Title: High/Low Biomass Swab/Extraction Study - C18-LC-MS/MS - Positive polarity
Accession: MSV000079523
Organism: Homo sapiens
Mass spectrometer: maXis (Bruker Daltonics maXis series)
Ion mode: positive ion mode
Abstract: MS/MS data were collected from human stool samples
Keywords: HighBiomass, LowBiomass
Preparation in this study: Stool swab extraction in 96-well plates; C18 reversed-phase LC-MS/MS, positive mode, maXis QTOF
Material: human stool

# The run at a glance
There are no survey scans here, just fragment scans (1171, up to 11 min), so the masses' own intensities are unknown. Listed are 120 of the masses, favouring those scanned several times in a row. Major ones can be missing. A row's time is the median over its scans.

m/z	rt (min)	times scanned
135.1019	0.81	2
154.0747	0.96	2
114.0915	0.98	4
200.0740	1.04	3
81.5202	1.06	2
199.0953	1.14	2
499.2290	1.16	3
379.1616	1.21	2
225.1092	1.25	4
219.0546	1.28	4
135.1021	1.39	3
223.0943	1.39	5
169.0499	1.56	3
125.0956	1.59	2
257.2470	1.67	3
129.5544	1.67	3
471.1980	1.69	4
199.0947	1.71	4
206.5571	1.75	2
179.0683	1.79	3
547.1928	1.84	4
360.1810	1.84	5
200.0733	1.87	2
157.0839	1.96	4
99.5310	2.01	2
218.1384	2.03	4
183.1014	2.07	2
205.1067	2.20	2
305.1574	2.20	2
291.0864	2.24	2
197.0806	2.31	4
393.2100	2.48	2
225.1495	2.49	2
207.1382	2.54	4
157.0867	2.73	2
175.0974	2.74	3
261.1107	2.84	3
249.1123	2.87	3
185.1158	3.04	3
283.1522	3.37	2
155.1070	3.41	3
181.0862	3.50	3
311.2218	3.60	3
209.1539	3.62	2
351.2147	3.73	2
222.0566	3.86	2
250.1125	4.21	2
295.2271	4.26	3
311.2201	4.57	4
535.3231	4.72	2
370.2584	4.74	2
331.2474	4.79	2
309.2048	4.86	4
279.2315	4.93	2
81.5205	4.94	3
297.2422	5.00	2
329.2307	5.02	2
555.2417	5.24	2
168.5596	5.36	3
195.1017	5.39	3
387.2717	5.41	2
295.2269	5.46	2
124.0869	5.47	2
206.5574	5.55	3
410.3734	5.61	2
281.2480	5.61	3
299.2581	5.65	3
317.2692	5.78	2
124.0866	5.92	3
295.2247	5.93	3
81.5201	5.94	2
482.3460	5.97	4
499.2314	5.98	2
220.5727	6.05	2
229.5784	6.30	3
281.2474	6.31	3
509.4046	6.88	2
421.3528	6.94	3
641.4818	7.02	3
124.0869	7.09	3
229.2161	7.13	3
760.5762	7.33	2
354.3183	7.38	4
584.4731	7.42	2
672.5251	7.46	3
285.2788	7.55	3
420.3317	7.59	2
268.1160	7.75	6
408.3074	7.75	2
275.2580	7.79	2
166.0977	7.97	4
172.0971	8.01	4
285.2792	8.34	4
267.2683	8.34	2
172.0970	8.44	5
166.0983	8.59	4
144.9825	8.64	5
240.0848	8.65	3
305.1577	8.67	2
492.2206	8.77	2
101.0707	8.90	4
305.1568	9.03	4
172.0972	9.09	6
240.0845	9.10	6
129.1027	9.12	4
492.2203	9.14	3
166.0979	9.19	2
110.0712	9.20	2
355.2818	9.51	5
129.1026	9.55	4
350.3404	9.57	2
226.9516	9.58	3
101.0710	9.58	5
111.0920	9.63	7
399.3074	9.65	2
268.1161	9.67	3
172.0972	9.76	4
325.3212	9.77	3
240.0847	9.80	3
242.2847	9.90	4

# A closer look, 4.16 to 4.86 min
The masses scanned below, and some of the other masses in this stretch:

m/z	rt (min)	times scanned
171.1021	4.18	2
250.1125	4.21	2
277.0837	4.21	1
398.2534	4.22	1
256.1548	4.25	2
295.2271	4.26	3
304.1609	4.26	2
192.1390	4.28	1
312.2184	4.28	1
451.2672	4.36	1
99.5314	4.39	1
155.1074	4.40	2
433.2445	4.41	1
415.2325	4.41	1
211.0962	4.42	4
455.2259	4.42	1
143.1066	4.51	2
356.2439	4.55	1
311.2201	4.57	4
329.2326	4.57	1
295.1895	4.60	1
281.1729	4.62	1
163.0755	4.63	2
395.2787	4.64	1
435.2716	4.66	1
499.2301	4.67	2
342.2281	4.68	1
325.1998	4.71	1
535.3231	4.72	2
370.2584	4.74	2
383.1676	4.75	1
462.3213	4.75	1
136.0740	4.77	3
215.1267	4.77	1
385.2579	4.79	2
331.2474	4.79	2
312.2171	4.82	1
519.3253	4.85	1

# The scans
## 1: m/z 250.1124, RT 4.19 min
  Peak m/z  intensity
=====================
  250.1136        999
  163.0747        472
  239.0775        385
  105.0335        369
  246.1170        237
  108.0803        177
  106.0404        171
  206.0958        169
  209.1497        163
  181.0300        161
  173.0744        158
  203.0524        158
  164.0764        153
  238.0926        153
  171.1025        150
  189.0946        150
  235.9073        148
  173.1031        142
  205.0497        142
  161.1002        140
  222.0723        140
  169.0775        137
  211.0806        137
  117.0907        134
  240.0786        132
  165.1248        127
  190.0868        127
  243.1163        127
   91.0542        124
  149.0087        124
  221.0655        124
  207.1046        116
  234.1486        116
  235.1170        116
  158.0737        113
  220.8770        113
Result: Neutral losses: HNCO to 207.1046. Small ions: 91.0542 C7H7+. Often a marker: 91.0542 (benzyl or tropylium); isomers are possible. No confident formula. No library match.

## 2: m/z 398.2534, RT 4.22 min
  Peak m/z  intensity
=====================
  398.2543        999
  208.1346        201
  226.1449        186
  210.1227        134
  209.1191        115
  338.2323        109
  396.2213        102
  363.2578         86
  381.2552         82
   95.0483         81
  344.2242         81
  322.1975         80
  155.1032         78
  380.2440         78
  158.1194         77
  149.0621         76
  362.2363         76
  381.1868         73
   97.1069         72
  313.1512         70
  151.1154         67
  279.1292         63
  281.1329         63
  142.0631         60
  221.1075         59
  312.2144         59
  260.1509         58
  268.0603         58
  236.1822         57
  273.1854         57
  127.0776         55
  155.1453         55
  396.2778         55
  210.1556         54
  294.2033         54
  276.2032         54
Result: Neutral losses: H2O to 380.2440, C2H4O2 to 338.2323. No confident formula. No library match.

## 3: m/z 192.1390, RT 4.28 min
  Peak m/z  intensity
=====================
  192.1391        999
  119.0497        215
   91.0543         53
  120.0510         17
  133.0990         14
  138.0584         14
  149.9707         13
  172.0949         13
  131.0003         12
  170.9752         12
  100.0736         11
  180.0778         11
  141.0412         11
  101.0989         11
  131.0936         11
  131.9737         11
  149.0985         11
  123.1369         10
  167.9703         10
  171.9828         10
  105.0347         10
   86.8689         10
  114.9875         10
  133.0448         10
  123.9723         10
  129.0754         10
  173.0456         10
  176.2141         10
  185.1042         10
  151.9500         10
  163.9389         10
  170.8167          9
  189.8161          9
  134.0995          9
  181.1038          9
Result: Composition C12H18NO+; not identified further. Estimated probability 1.00. Class: Benzene and substituted derivatives.
Peak assignments:
91.0543: C7H7+ (C5H11NO lost)
105.0347: C7H5O+ (C5H13N lost)
119.0497: C8H7O+ (C4H11N lost)
192.1391: C12H18NO+ (precursor)

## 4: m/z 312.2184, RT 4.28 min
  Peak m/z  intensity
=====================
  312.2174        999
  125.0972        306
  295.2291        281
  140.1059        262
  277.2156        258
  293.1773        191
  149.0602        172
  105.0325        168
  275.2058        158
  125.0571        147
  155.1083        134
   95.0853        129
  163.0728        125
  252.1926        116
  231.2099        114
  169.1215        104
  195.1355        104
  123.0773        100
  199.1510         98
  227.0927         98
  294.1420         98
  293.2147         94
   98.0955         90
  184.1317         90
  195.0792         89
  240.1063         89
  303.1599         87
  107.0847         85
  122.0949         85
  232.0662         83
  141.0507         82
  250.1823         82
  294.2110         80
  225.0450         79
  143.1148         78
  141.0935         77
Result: Likely formula C17H29NO4 ([M+H]+, ion C17H30NO4+).

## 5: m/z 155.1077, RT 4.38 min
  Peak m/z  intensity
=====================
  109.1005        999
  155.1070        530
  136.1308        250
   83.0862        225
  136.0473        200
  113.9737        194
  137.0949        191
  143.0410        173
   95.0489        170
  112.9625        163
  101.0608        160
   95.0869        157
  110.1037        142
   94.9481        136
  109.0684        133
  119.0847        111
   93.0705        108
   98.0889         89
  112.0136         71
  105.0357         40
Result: Tentative composition C9H15O2+. Estimated probability 0.90.
Structure candidates for C9H14O2 [M+H]+, most likely first:
Boschnialactone, CC1CCC2CC(=O)OCC12: 0.06
5-methyl-2-oxabicyclo[4.2.1]nonan-3-one, CC1CC(=O)OC2CCC1C2: 0.04
9-methyl-2-oxabicyclo[4.2.1]nonan-3-one, CC1C2CCC(=O)OC1CC2: 0.03
none of these: 0.87
Peak assignments:
83.0862: C6H11+ (C3H4O2 lost)
93.0705: C7H9+ (C2H6O2 lost)
95.0489: C6H7O+ (C3H8O lost)
95.0869: C7H11+ (C2H4O2 lost)
101.0608: C5H9O2+ (C4H6 lost)
109.1005: C8H13+ (CH2O2 lost)
119.0847: C9H11+ (2 H2O lost)
137.0949: C9H13O+ (H2O lost)
155.1070: C9H15O2+ (precursor)

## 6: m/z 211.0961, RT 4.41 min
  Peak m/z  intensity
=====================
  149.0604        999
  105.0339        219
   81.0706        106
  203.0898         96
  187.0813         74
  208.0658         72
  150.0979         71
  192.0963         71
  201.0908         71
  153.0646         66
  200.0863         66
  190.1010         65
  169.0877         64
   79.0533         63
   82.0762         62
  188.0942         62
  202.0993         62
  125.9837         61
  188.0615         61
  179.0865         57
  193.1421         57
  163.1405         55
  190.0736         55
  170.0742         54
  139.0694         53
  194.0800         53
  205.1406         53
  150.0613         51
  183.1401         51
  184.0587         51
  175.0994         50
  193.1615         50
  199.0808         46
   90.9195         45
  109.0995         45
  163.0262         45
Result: Tentative composition C11H15O4+. Estimated probability 0.57.
Structure candidates for C11H14O4 [M+H]+, most likely first:
2-(2-Hydroxyethoxy)ethyl benzoate, O=C(OCCOCCO)c1ccccc1: 0.50
none of these: 0.50
Peak assignments:
79.0533: C6H7+ (C5H8O4 lost)
81.0706: C6H9+ (C5H6O4 lost)
105.0339: C7H5O+ (C4H10O3 lost)
149.0604: C9H9O2+ (C2H6O2 lost)

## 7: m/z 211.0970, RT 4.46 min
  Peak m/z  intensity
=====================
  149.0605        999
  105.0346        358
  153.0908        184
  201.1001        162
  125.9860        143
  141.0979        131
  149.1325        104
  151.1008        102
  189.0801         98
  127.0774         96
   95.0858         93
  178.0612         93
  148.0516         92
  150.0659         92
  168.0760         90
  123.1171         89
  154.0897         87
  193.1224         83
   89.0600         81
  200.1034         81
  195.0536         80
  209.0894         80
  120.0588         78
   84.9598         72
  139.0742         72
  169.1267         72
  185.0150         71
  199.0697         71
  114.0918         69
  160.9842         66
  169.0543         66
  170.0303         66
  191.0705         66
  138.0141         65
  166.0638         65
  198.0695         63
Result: Likely formula C11H14O4 ([M+H]+, ion C11H15O4+). Estimated probability 0.70.
Structure candidates for C11H14O4 [M+H]+, most likely first:
2-(2-Hydroxyethoxy)ethyl benzoate, O=C(OCCOCCO)c1ccccc1: 0.29
none of these: 0.71
Peak assignments:
89.0600: C4H9O2+ (C7H6O2 lost)
95.0858: C7H11+ (C4H4O4 lost)
105.0346: C7H5O+ (C4H10O3 lost)
123.1171: C9H15+ (C2O4 lost)
139.0742: C8H11O2+ (C3H4O2 lost)
149.0605: C9H9O2+ (C2H6O2 lost)
153.0908: C9H13O2+ (C2H2O2 lost)

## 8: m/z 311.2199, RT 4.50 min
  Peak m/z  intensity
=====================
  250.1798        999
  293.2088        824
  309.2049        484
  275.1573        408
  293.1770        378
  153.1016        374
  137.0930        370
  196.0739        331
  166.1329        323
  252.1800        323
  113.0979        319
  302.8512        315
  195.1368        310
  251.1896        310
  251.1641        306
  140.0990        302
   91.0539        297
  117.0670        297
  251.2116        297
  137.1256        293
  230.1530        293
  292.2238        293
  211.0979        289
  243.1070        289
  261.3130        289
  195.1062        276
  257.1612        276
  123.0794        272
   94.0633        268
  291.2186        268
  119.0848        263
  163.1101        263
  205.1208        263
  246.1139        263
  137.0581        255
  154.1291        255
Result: Composition C18H31O4+; not identified further. This scan alone may not settle the call.

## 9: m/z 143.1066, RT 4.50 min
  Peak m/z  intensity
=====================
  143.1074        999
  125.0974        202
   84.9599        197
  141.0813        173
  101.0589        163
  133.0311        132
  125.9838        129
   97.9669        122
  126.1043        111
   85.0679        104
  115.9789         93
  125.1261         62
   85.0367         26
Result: Likely formula C8H14O2 ([M+H]+, ion C8H15O2+).

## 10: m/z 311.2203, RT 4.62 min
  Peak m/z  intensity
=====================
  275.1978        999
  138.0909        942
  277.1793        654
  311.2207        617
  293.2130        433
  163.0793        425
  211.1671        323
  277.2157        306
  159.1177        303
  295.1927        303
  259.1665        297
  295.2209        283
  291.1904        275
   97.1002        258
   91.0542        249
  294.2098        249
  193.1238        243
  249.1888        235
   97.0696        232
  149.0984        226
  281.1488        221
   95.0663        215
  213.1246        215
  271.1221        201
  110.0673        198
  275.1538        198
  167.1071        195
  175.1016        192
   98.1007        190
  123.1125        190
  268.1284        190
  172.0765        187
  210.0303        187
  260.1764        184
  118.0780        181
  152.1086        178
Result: Tentative composition C18H31O4+. This scan alone may not settle the call. Much of the strong signal is not assigned to this ion.

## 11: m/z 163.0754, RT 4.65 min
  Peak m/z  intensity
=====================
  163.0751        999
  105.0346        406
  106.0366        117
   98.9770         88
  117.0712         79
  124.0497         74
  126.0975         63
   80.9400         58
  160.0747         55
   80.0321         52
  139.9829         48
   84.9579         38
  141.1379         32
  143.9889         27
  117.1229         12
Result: Composition C10H11O2+; not identified further. Possibly formed in the source.

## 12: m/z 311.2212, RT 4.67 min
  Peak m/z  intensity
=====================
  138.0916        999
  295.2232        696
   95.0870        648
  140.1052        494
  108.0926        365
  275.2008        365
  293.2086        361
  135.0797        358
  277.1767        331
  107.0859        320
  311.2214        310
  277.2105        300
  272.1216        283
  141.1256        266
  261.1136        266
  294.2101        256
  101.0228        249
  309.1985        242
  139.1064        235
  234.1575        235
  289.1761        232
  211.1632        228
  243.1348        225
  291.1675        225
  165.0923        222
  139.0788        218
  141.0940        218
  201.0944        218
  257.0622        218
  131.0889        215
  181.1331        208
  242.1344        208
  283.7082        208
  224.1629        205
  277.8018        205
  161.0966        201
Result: Tentative composition C18H31O4+. This scan alone may not settle the call. Much of the strong signal is not assigned to this ion.

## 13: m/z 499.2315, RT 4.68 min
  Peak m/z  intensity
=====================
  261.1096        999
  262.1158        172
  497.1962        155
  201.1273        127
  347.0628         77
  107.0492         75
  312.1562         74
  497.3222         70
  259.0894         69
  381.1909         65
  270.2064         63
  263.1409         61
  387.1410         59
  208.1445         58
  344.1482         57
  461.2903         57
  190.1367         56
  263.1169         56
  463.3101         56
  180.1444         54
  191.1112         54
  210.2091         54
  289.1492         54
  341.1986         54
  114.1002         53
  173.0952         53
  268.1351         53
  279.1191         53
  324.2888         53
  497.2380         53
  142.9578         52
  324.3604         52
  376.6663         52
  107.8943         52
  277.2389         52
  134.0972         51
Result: Tentative composition C26H36NaO8+. This scan alone may not settle the call. Estimated probability 0.67.
Peak assignments:
107.0492: C7H7O+
201.1273: C14H17O+
261.1096: C13H18NaO4+
279.1191: C13H20NaO5+
341.1986: C18H29O6+ (C8H7NaO2 lost)

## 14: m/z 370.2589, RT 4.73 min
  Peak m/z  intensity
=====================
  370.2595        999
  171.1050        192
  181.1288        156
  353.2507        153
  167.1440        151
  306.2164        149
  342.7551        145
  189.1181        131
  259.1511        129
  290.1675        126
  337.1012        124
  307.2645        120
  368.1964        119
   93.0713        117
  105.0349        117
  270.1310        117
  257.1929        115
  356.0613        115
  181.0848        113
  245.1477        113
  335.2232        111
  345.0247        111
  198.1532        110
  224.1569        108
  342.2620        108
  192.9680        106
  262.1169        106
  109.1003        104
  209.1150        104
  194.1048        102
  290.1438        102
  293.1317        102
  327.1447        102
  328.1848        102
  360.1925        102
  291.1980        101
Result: Tentative composition C20H36NO5+. This scan alone may not settle the call.

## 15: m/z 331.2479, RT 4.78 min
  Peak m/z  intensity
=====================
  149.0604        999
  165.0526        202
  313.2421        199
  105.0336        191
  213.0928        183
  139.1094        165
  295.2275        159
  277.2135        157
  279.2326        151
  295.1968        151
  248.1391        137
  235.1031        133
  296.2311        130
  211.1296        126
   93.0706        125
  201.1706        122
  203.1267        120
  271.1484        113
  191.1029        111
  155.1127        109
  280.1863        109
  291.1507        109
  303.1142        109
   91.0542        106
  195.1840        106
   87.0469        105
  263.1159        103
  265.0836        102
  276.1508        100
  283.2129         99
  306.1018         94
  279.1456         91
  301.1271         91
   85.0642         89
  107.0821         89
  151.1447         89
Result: Tentative composition C18H35O5+.

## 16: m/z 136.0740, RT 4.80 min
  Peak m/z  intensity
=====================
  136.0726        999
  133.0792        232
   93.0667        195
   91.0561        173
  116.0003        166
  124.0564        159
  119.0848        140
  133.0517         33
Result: Tentative composition C6H11NNaO+. This scan alone may not settle the call.

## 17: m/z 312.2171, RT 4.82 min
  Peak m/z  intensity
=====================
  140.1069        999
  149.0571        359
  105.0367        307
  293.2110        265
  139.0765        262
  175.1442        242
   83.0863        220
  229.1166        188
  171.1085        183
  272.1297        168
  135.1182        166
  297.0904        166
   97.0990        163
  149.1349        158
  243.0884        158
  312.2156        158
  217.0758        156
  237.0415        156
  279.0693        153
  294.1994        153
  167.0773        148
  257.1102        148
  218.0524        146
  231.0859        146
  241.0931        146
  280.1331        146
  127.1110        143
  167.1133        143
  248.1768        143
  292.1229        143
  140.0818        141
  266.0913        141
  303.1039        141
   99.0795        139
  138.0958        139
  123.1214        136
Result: Tentative composition C17H30NO4+. Much of the strong signal is not assigned to this ion.

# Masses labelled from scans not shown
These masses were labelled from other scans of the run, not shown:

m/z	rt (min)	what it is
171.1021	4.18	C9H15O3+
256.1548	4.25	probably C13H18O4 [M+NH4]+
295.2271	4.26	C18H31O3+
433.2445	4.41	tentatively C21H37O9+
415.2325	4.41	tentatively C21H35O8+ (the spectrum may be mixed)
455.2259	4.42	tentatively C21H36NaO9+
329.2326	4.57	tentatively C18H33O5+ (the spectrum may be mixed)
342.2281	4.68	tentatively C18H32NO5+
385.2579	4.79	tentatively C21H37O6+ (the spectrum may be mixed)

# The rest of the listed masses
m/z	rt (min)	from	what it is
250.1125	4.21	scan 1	not assigned
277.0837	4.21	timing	probably [M+K]+ of the molecule that gives 256.1548 (C13H18O4)
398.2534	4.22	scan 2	not assigned
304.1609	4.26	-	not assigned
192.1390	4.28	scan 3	C12H18NO+
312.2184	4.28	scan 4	probably C17H29NO4 [M+H]+
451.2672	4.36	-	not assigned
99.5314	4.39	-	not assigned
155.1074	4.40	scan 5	tentatively C9H15O2+
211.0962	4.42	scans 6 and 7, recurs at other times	probably C11H14O4 [M+H]+ (perhaps background, or a peak's tail)
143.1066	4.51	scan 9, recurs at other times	probably C8H14O2 [M+H]+ (perhaps background, or a peak's tail)
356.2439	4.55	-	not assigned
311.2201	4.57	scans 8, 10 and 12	probably C18H31O4+
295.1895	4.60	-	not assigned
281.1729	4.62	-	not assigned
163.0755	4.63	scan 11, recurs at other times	probably C10H11O2+ (perhaps background, or a peak's tail)
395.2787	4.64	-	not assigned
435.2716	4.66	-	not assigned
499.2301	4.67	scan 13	tentatively C26H36NaO8+
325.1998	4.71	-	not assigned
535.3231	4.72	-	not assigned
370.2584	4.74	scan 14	tentatively C20H36NO5+
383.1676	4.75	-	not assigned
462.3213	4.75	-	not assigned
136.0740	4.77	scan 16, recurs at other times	tentatively C6H11NNaO+ (perhaps background, or a peak's tail)
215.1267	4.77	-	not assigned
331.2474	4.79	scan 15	tentatively C18H35O5+
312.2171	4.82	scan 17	tentatively C17H30NO4+ (the spectrum may be mixed)
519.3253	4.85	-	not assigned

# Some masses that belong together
- At 4.25 min, 2 masses probably come from one molecule, C13H18O4: 256.1548 [M+NH4]+ and 277.0837 [M+K]+.